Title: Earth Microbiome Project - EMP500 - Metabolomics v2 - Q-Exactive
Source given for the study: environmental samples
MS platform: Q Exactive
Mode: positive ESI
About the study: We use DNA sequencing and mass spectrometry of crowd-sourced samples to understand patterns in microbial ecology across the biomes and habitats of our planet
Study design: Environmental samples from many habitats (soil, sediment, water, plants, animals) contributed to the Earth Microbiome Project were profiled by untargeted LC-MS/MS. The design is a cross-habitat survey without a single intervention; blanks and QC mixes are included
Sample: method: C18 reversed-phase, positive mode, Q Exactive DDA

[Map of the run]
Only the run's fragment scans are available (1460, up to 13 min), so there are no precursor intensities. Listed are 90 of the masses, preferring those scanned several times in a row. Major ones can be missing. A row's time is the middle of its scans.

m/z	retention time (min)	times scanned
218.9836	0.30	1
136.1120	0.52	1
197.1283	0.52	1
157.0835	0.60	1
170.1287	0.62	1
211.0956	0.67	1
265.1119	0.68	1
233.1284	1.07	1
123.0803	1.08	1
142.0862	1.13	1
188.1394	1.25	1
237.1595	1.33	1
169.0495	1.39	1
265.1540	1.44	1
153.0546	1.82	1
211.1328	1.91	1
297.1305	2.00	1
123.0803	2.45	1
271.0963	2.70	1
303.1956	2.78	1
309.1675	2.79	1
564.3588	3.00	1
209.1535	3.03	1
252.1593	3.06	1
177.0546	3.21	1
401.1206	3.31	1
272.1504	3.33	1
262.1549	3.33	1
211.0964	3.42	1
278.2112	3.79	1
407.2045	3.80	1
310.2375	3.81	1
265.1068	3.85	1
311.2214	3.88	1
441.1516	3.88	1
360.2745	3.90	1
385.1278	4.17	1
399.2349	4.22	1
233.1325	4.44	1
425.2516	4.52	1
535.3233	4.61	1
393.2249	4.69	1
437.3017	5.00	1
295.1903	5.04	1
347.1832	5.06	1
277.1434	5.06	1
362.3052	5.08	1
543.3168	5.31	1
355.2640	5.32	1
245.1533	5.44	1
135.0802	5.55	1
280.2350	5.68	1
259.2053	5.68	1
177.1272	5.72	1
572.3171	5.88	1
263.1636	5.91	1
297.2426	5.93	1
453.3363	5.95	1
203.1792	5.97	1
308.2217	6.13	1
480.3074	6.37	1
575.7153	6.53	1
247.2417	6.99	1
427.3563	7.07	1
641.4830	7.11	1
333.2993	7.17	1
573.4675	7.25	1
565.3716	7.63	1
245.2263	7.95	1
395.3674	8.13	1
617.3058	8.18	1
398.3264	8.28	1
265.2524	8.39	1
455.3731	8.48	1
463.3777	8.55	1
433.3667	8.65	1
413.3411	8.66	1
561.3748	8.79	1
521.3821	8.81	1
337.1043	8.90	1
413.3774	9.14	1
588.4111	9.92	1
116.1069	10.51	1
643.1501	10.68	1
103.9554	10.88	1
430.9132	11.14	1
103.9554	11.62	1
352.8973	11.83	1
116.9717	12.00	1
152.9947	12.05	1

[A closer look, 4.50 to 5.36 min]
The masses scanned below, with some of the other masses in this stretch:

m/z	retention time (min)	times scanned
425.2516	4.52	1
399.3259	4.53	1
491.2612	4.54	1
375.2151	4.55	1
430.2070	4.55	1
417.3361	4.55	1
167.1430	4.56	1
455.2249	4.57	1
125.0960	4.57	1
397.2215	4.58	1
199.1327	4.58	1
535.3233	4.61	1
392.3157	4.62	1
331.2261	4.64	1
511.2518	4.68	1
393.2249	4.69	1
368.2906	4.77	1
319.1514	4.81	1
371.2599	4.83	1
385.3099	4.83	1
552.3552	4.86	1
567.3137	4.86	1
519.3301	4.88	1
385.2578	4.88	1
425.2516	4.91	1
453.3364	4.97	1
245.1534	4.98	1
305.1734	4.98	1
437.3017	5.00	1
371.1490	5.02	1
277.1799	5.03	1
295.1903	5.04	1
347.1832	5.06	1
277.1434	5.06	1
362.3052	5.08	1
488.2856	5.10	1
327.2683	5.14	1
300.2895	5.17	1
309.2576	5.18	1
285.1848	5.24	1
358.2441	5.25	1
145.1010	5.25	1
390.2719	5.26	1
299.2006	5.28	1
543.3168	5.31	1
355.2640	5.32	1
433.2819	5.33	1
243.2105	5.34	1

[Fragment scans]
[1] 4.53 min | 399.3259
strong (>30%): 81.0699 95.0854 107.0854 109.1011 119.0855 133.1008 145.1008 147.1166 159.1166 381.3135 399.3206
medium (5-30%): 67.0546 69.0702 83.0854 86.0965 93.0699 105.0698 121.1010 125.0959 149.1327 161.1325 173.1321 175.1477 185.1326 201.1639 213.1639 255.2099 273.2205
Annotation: Small ions: 173.1321 C13H17+, 161.1325 C12H17+, 159.1166 C12H15+, 149.1327 C11H17+, 147.1166 C11H15+, 145.1008 C11H13+, 133.1008 C10H13+, 125.0959 C8H13O+, 121.1010 C9H13+, 119.0855 C9H11+, 109.1011 C8H13+, 107.0854 C8H11+, 105.0698 C8H9+, 95.0854 C7H11+, 93.0699 C7H9+, 86.0965 C5H12N+, 83.0854 C6H11+, 81.0699 C6H9+, 69.0702 C5H9+, 67.0546 C5H7+. Often a marker: 86.0965 (leucine or isoleucine immonium); isomers are possible. No formula scored well. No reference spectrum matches.

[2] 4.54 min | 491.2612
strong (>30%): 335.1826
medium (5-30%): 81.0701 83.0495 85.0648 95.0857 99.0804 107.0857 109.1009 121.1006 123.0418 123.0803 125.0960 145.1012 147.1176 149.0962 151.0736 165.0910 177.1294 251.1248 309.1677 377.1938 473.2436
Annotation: Small ions: 165.0910 C10H13O2+, 149.0962 C10H13O+, 145.1012 C11H13+, 125.0960 C8H13O+, 123.0803 C8H11O+, 121.1006 C9H13+, 109.1009 C8H13+, 107.0857 C8H11+, 99.0804 C6H11O+, 95.0857 C7H11+, 85.0648 C5H9O+, 83.0495 C5H7O+, 81.0701 C6H9+. Ranked ion formulas (unconfirmed): C25H40NaO8+ 0.28. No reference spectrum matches.

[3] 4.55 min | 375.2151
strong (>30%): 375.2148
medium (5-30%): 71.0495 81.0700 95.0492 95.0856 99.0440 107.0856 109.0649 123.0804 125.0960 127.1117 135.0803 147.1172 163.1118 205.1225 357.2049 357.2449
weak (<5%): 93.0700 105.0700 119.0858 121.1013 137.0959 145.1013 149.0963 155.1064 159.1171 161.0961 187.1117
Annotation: Best ion formula, uncertain: C22H31O5+. This scan alone may not settle the call.
Peak formulas, by exact mass:
71.0495 = C4H7O+
81.0700 = C6H9+
93.0700 = C7H9+
95.0492 = C6H7O+
95.0856 = C7H11+
99.0440 = C5H7O2+
105.0700 = C8H9+
107.0856 = C8H11+
109.0649 = C7H9O+
119.0858 = C9H11+
121.1013 = C9H13+
123.0804 = C8H11O+
125.0960 = C8H13O+
127.1117 = C8H15O+
135.0803 = C9H11O+
137.0959 = C9H13O+
145.1013 = C11H13+
147.1172 = C11H15+
149.0963 = C10H13O+
155.1064 = C9H15O2+
159.1171 = C12H15+
161.0961 = C11H13O+
163.1118 = C11H15O+
187.1117 = C13H15O+
205.1225 = C13H17O2+
357.2049 = C22H29O4+ (H2O lost)
375.2148 = C22H31O5+ (precursor)

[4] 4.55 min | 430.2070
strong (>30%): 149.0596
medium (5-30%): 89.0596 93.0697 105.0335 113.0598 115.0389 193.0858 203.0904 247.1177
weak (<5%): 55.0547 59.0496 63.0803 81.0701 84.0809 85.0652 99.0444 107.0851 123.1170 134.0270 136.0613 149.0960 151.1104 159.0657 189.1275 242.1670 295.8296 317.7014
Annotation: Ion C20H32NO9+, likely [M+NH4]+ of C20H28O9; structure open. Class: Benzene and substituted derivatives.
Peak formulas, by exact mass:
55.0547 = C4H7+
81.0701 = C6H9+
89.0596 = C4H9O2+
93.0697 = C7H9+
105.0335 = C7H5O+
107.0851 = C8H11+
113.0598 = C6H9O2+
115.0389 = C5H7O3+
149.0596 = C9H9O2+
159.0657 = C7H11O4+
193.0858 = C11H13O3+
203.0904 = C9H15O5+
247.1177 = C11H19O6+
Possible structures for C20H28O9 [M+NH4]+ (probability):
O=C(CCCC(=O)OCCOCCOC(=O)c1ccccc1)OCCOCCO (in silico), p=0.11
other, p=0.89

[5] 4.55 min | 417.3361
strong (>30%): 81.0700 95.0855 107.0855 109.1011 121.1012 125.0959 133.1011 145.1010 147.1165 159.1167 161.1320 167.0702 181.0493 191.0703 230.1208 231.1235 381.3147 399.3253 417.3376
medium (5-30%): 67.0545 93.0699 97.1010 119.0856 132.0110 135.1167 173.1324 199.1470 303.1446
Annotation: Ion formula C27H45O3+; adduct and structure open.
Peak formulas, by exact mass:
67.0545 = C5H7+
81.0700 = C6H9+
93.0699 = C7H9+
95.0855 = C7H11+
97.1010 = C7H13+
107.0855 = C8H11+
109.1011 = C8H13+
119.0856 = C9H11+
121.1012 = C9H13+
125.0959 = C8H13O+
133.1011 = C10H13+
135.1167 = C10H15+
145.1010 = C11H13+
147.1165 = C11H15+
159.1167 = C12H15+
161.1320 = C12H17+
167.0702 = C9H11O3+
173.1324 = C13H17+
191.0703 = C11H11O3+
199.1470 = C15H19+
381.3147 = C27H41O+ (2 H2O lost)
399.3253 = C27H43O2+ (H2O lost)
417.3376 = C27H45O3+ (precursor)

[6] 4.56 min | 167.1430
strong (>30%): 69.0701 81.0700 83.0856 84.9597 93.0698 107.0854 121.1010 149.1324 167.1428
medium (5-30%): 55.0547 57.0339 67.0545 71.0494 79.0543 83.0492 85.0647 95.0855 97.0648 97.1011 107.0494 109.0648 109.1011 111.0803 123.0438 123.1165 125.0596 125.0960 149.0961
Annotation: Ion formula C11H19O+; adduct and structure open.
Peak formulas, by exact mass:
55.0547 = C4H7+
57.0339 = C3H5O+
67.0545 = C5H7+
69.0701 = C5H9+ (C6H10O lost)
71.0494 = C4H7O+ (C7H12 lost)
79.0543 = C6H7+ (C5H12O lost)
81.0700 = C6H9+ (C5H10O lost)
83.0492 = C5H7O+ (C6H12 lost)
83.0856 = C6H11+ (C5H8O lost)
85.0647 = C5H9O+ (C6H10 lost)
93.0698 = C7H9+ (C4H10O lost)
95.0855 = C7H11+ (C4H8O lost)
97.0648 = C6H9O+ (C5H10 lost)
97.1011 = C7H13+ (C4H6O lost)
107.0854 = C8H11+ (C3H8O lost)
109.0648 = C7H9O+ (C4H10 lost)
109.1011 = C8H13+ (C3H6O lost)
111.0803 = C7H11O+ (C4H8 lost)
121.1010 = C9H13+ (C2H6O lost)
123.1165 = C9H15+ (C2H4O lost)
125.0960 = C8H13O+ (C3H6 lost)
149.1324 = C11H17+ (H2O lost)
167.1428 = C11H19O+ (precursor)

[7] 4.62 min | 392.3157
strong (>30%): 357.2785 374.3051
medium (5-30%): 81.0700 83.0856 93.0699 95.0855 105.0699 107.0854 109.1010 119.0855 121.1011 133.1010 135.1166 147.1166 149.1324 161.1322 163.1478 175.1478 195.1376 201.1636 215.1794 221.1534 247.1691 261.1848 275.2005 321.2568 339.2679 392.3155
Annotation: [M+H]+ of C24H41NO3; a weak lead is CC(CCC(=O)O)C1CCC2C3C(O)CC4CC(N)CCC4(C)C3CCC12C or something close to it.
Peak formulas, by exact mass:
81.0700 = C6H9+
83.0856 = C6H11+
93.0699 = C7H9+
95.0855 = C7H11+
105.0699 = C8H9+
107.0854 = C8H11+
109.1010 = C8H13+
119.0855 = C9H11+
121.1011 = C9H13+
133.1010 = C10H13+
135.1166 = C10H15+
147.1166 = C11H15+
149.1324 = C11H17+
161.1322 = C12H17+
163.1478 = C12H19+
175.1478 = C13H19+
195.1376 = C12H19O2+
201.1636 = C15H21+
215.1794 = C16H23+
221.1534 = C14H21O2+
247.1691 = C16H23O2+
261.1848 = C17H25O2+
275.2005 = C18H27O2+
321.2568 = C24H33+
339.2679 = C24H35O+ (2 H2O + NH3 lost)
357.2785 = C24H37O2+ (H2O + NH3 lost)
374.3051 = C24H40NO2+ (H2O lost)
392.3155 = C24H42NO3+ (precursor)
Possible structures for C24H41NO3 [M+H]+ (probability):
CC(CCC(=O)O)C1CCC2C3C(O)CC4CC(N)CCC4(C)C3CCC12C, p=0.12
CC(CCC(=O)O)C1CCC2C3CCC4CC(N)CCC4(C)C3CC(O)C12C, p=0.08
other, p=0.80

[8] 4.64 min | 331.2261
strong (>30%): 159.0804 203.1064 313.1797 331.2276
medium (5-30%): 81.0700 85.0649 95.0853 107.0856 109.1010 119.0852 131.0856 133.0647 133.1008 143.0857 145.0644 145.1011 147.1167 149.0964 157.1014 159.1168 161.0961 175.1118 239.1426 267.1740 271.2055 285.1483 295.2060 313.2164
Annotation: Best ion formula, uncertain: C21H31O3+. May be an in-source fragment.
Peak formulas, by exact mass:
81.0700 = C6H9+
85.0649 = C5H9O+
95.0853 = C7H11+
107.0856 = C8H11+
109.1010 = C8H13+
119.0852 = C9H11+
131.0856 = C10H11+
133.0647 = C9H9O+
133.1008 = C10H13+
143.0857 = C11H11+
145.0644 = C10H9O+
145.1011 = C11H13+
147.1167 = C11H15+
149.0964 = C10H13O+
157.1014 = C12H13+
159.0804 = C11H11O+
159.1168 = C12H15+
161.0961 = C11H13O+
175.1118 = C12H15O+
203.1064 = C13H15O2+
267.1740 = C19H23O+
271.2055 = C19H27O+ (C2H4O2 lost)
295.2060 = C21H27O+ (2 H2O lost)
313.2164 = C21H29O2+ (H2O lost)
331.2276 = C21H31O3+ (precursor)

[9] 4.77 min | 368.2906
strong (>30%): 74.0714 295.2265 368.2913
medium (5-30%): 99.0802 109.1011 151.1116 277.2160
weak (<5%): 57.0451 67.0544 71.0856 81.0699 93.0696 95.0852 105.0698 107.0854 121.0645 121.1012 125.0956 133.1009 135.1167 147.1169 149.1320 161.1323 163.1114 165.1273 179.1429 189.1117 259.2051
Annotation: Best ion formula, uncertain: C20H38N3O3+.
Peak formulas, by exact mass:
57.0451 = C2H5N2+
71.0856 = C5H11+
81.0699 = C6H9+
95.0852 = C7H11+
99.0802 = C6H11O+
107.0854 = C8H11+
109.1011 = C8H13+
147.1169 = C11H15+
151.1116 = C10H15O+
277.2160 = C18H29O2+ (C2H9N3O lost)
295.2265 = C18H31O3+ (C2H7N3 lost)
368.2913 = C20H38N3O3+ (precursor)
Possible structures for C20H37N3O3 [M+H]+ (probability):
C=C(CCCO)C1CCC(C)(O)C2CCC(O)(CCNC(=N)NC)C2C1, p=0.24
other, p=0.76

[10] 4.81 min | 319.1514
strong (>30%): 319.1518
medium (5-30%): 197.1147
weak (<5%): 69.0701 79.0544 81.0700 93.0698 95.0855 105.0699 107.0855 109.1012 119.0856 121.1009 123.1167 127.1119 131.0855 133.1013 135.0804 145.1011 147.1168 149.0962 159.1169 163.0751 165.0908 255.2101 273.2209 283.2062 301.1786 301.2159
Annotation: Best ion formula, uncertain: C16H24NaO5+.
Peak formulas, by exact mass:
69.0701 = C5H9+
79.0544 = C6H7+
81.0700 = C6H9+
93.0698 = C7H9+
95.0855 = C7H11+
105.0699 = C8H9+
107.0855 = C8H11+
109.1012 = C8H13+
119.0856 = C9H11+
121.1009 = C9H13+
123.1167 = C9H15+
127.1119 = C8H15O+
131.0855 = C10H11+
133.1013 = C10H13+
135.0804 = C9H11O+
145.1011 = C11H13+
147.1168 = C11H15+
149.0962 = C10H13O+
159.1169 = C12H15+
163.0751 = C10H11O2+
165.0908 = C10H13O2+
197.1147 = C9H18NaO3+
319.1518 = C16H24NaO5+ (precursor)

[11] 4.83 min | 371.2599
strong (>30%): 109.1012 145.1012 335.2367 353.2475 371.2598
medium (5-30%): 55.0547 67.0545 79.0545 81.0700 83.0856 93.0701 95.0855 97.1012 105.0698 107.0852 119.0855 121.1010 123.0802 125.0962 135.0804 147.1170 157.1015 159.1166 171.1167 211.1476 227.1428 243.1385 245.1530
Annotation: Small ions: 171.1167 C13H15+, 159.1166 C12H15+, 157.1015 C12H13+, 147.1170 C11H15+, 145.1012 C11H13+, 135.0804 C9H11O+, 125.0962 C8H13O+, 123.0802 C8H11O+, 121.1010 C9H13+, 119.0855 C9H11+, 109.1012 C8H13+, 107.0852 C8H11+, 105.0698 C8H9+, 97.1012 C7H13+, 95.0855 C7H11+, 93.0701 C7H9+, 83.0856 C6H11+, 81.0700 C6H9+, 79.0545 C6H7+, 67.0545 C5H7+, 55.0547 C4H7+. No formula scored well. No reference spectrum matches.

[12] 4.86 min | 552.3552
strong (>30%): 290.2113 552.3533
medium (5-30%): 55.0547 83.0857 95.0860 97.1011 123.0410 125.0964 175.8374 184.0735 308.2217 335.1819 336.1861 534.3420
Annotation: Small ions: 125.0964 C8H13O+, 97.1011 C7H13+, 83.0857 C6H11+. No formula scored well. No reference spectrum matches.

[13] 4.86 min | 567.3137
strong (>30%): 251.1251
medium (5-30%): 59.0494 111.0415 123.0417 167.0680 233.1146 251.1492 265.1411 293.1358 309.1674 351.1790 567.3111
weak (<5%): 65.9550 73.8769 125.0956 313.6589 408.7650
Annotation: Best ion formula, uncertain: C28H48NaO10+.
Peak formulas, by exact mass:
59.0494 = C3H7O+
111.0415 = C4H8NaO2+
123.0417 = C5H8NaO2+
167.0680 = C7H12NaO3+
233.1146 = C12H18NaO3+
251.1251 = C12H20NaO4+
251.1492 = C11H23O6+
265.1411 = C13H22NaO4+
293.1358 = C14H22NaO5+
309.1674 = C15H26NaO5+
351.1790 = C19H27O6+
567.3111 = C28H48NaO10+ (precursor)

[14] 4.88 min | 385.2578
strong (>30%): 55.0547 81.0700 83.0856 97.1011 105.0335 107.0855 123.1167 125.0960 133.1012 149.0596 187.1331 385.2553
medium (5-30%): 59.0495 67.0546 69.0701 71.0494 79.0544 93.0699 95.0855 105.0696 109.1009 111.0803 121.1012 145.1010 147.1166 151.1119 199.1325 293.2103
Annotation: Best ion formula, uncertain: C21H37O6+.
Peak formulas, by exact mass:
55.0547 = C4H7+
59.0495 = C3H7O+
67.0546 = C5H7+
69.0701 = C5H9+
71.0494 = C4H7O+
79.0544 = C6H7+
81.0700 = C6H9+
83.0856 = C6H11+
93.0699 = C7H9+
95.0855 = C7H11+
97.1011 = C7H13+
105.0335 = C7H5O+
105.0696 = C8H9+
107.0855 = C8H11+
109.1009 = C8H13+
111.0803 = C7H11O+
121.1012 = C9H13+
123.1167 = C9H15+
125.0960 = C8H13O+
133.1012 = C10H13+
145.1010 = C11H13+
147.1166 = C11H15+
149.0596 = C9H9O2+
151.1119 = C10H15O+
187.1331 = C10H19O3+
199.1325 = C11H19O3+
293.2103 = C18H29O3+ (C3H8O3 lost)
385.2553 = C21H37O6+ (precursor)

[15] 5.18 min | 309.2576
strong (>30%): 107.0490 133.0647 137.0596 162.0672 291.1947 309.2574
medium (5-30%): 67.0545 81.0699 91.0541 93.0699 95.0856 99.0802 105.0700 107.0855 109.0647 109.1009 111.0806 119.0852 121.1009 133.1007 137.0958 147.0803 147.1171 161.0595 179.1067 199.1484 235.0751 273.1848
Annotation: Best ion formula, uncertain: C23H33+. This scan alone may not settle the call.

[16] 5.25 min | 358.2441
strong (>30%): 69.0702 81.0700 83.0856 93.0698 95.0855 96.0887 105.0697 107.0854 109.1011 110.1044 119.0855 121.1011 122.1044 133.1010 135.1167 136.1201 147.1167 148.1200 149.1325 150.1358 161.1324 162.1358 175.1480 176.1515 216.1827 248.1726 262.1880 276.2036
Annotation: Small ions: 149.1325 C11H17+, 147.1167 C11H15+, 135.1167 C10H15+, 133.1010 C10H13+, 121.1011 C9H13+, 119.0855 C9H11+, 109.1011 C8H13+, 107.0854 C8H11+, 105.0697 C8H9+, 95.0855 C7H11+, 93.0698 C7H9+, 83.0856 C6H11+, 81.0700 C6H9+, 69.0702 C5H9+. No formula scored well. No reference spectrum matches.

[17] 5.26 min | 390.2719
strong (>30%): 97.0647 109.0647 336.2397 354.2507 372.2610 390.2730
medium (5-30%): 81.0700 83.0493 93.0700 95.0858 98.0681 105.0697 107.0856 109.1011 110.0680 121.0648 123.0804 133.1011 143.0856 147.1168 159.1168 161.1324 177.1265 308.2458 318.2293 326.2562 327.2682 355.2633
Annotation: Ion formula C24H37O4+; adduct and structure open. The selected precursor is its M+1 isotope peak.

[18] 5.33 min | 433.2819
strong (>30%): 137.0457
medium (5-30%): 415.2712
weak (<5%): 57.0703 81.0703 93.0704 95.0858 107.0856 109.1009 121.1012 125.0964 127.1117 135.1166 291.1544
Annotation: Best ion formula, uncertain: C23H37N4O4+.
Peak formulas, by exact mass:
137.0457 = C5H5N4O+
415.2712 = C23H35N4O3+ (H2O lost)

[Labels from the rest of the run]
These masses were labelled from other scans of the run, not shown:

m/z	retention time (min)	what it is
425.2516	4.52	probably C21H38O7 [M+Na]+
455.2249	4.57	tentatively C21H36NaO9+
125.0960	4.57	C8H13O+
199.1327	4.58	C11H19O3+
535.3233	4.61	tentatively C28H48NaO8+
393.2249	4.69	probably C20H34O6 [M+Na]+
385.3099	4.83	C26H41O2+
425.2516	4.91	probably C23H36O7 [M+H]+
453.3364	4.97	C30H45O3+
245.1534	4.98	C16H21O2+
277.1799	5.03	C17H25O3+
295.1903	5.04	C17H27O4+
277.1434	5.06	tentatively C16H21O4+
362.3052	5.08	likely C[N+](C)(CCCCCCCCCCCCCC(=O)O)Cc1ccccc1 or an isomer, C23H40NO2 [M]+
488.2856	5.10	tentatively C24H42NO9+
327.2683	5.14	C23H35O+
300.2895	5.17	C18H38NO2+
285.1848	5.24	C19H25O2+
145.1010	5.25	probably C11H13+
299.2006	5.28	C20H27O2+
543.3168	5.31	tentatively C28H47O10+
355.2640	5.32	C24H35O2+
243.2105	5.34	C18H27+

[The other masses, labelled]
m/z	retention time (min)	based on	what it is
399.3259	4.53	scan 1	unknown
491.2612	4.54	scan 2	unknown
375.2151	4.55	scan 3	tentatively C22H31O5+
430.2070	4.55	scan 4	probably C20H28O9 [M+NH4]+
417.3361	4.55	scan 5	C27H45O3+
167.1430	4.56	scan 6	C11H19O+
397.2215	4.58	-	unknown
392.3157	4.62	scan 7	tentatively CC(CCC(=O)O)C1CCC2C3C(O)CC4CC(N)CCC4(C)C3CCC12C or an isomer, C24H41NO3 [M+H]+
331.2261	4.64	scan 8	tentatively C21H31O3+
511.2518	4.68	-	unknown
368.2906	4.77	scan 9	tentatively C20H38N3O3+
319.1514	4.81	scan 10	tentatively C16H24NaO5+
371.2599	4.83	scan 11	unknown
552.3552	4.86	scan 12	unknown
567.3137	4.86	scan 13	tentatively C28H48NaO10+
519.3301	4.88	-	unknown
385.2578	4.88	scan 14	tentatively C21H37O6+
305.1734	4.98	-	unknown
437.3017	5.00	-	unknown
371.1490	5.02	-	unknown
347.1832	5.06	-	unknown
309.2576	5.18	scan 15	tentatively C23H33+
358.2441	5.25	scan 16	unknown
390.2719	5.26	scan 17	perhaps an isotope peak of C24H37O4+
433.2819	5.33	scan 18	tentatively C23H37N4O4+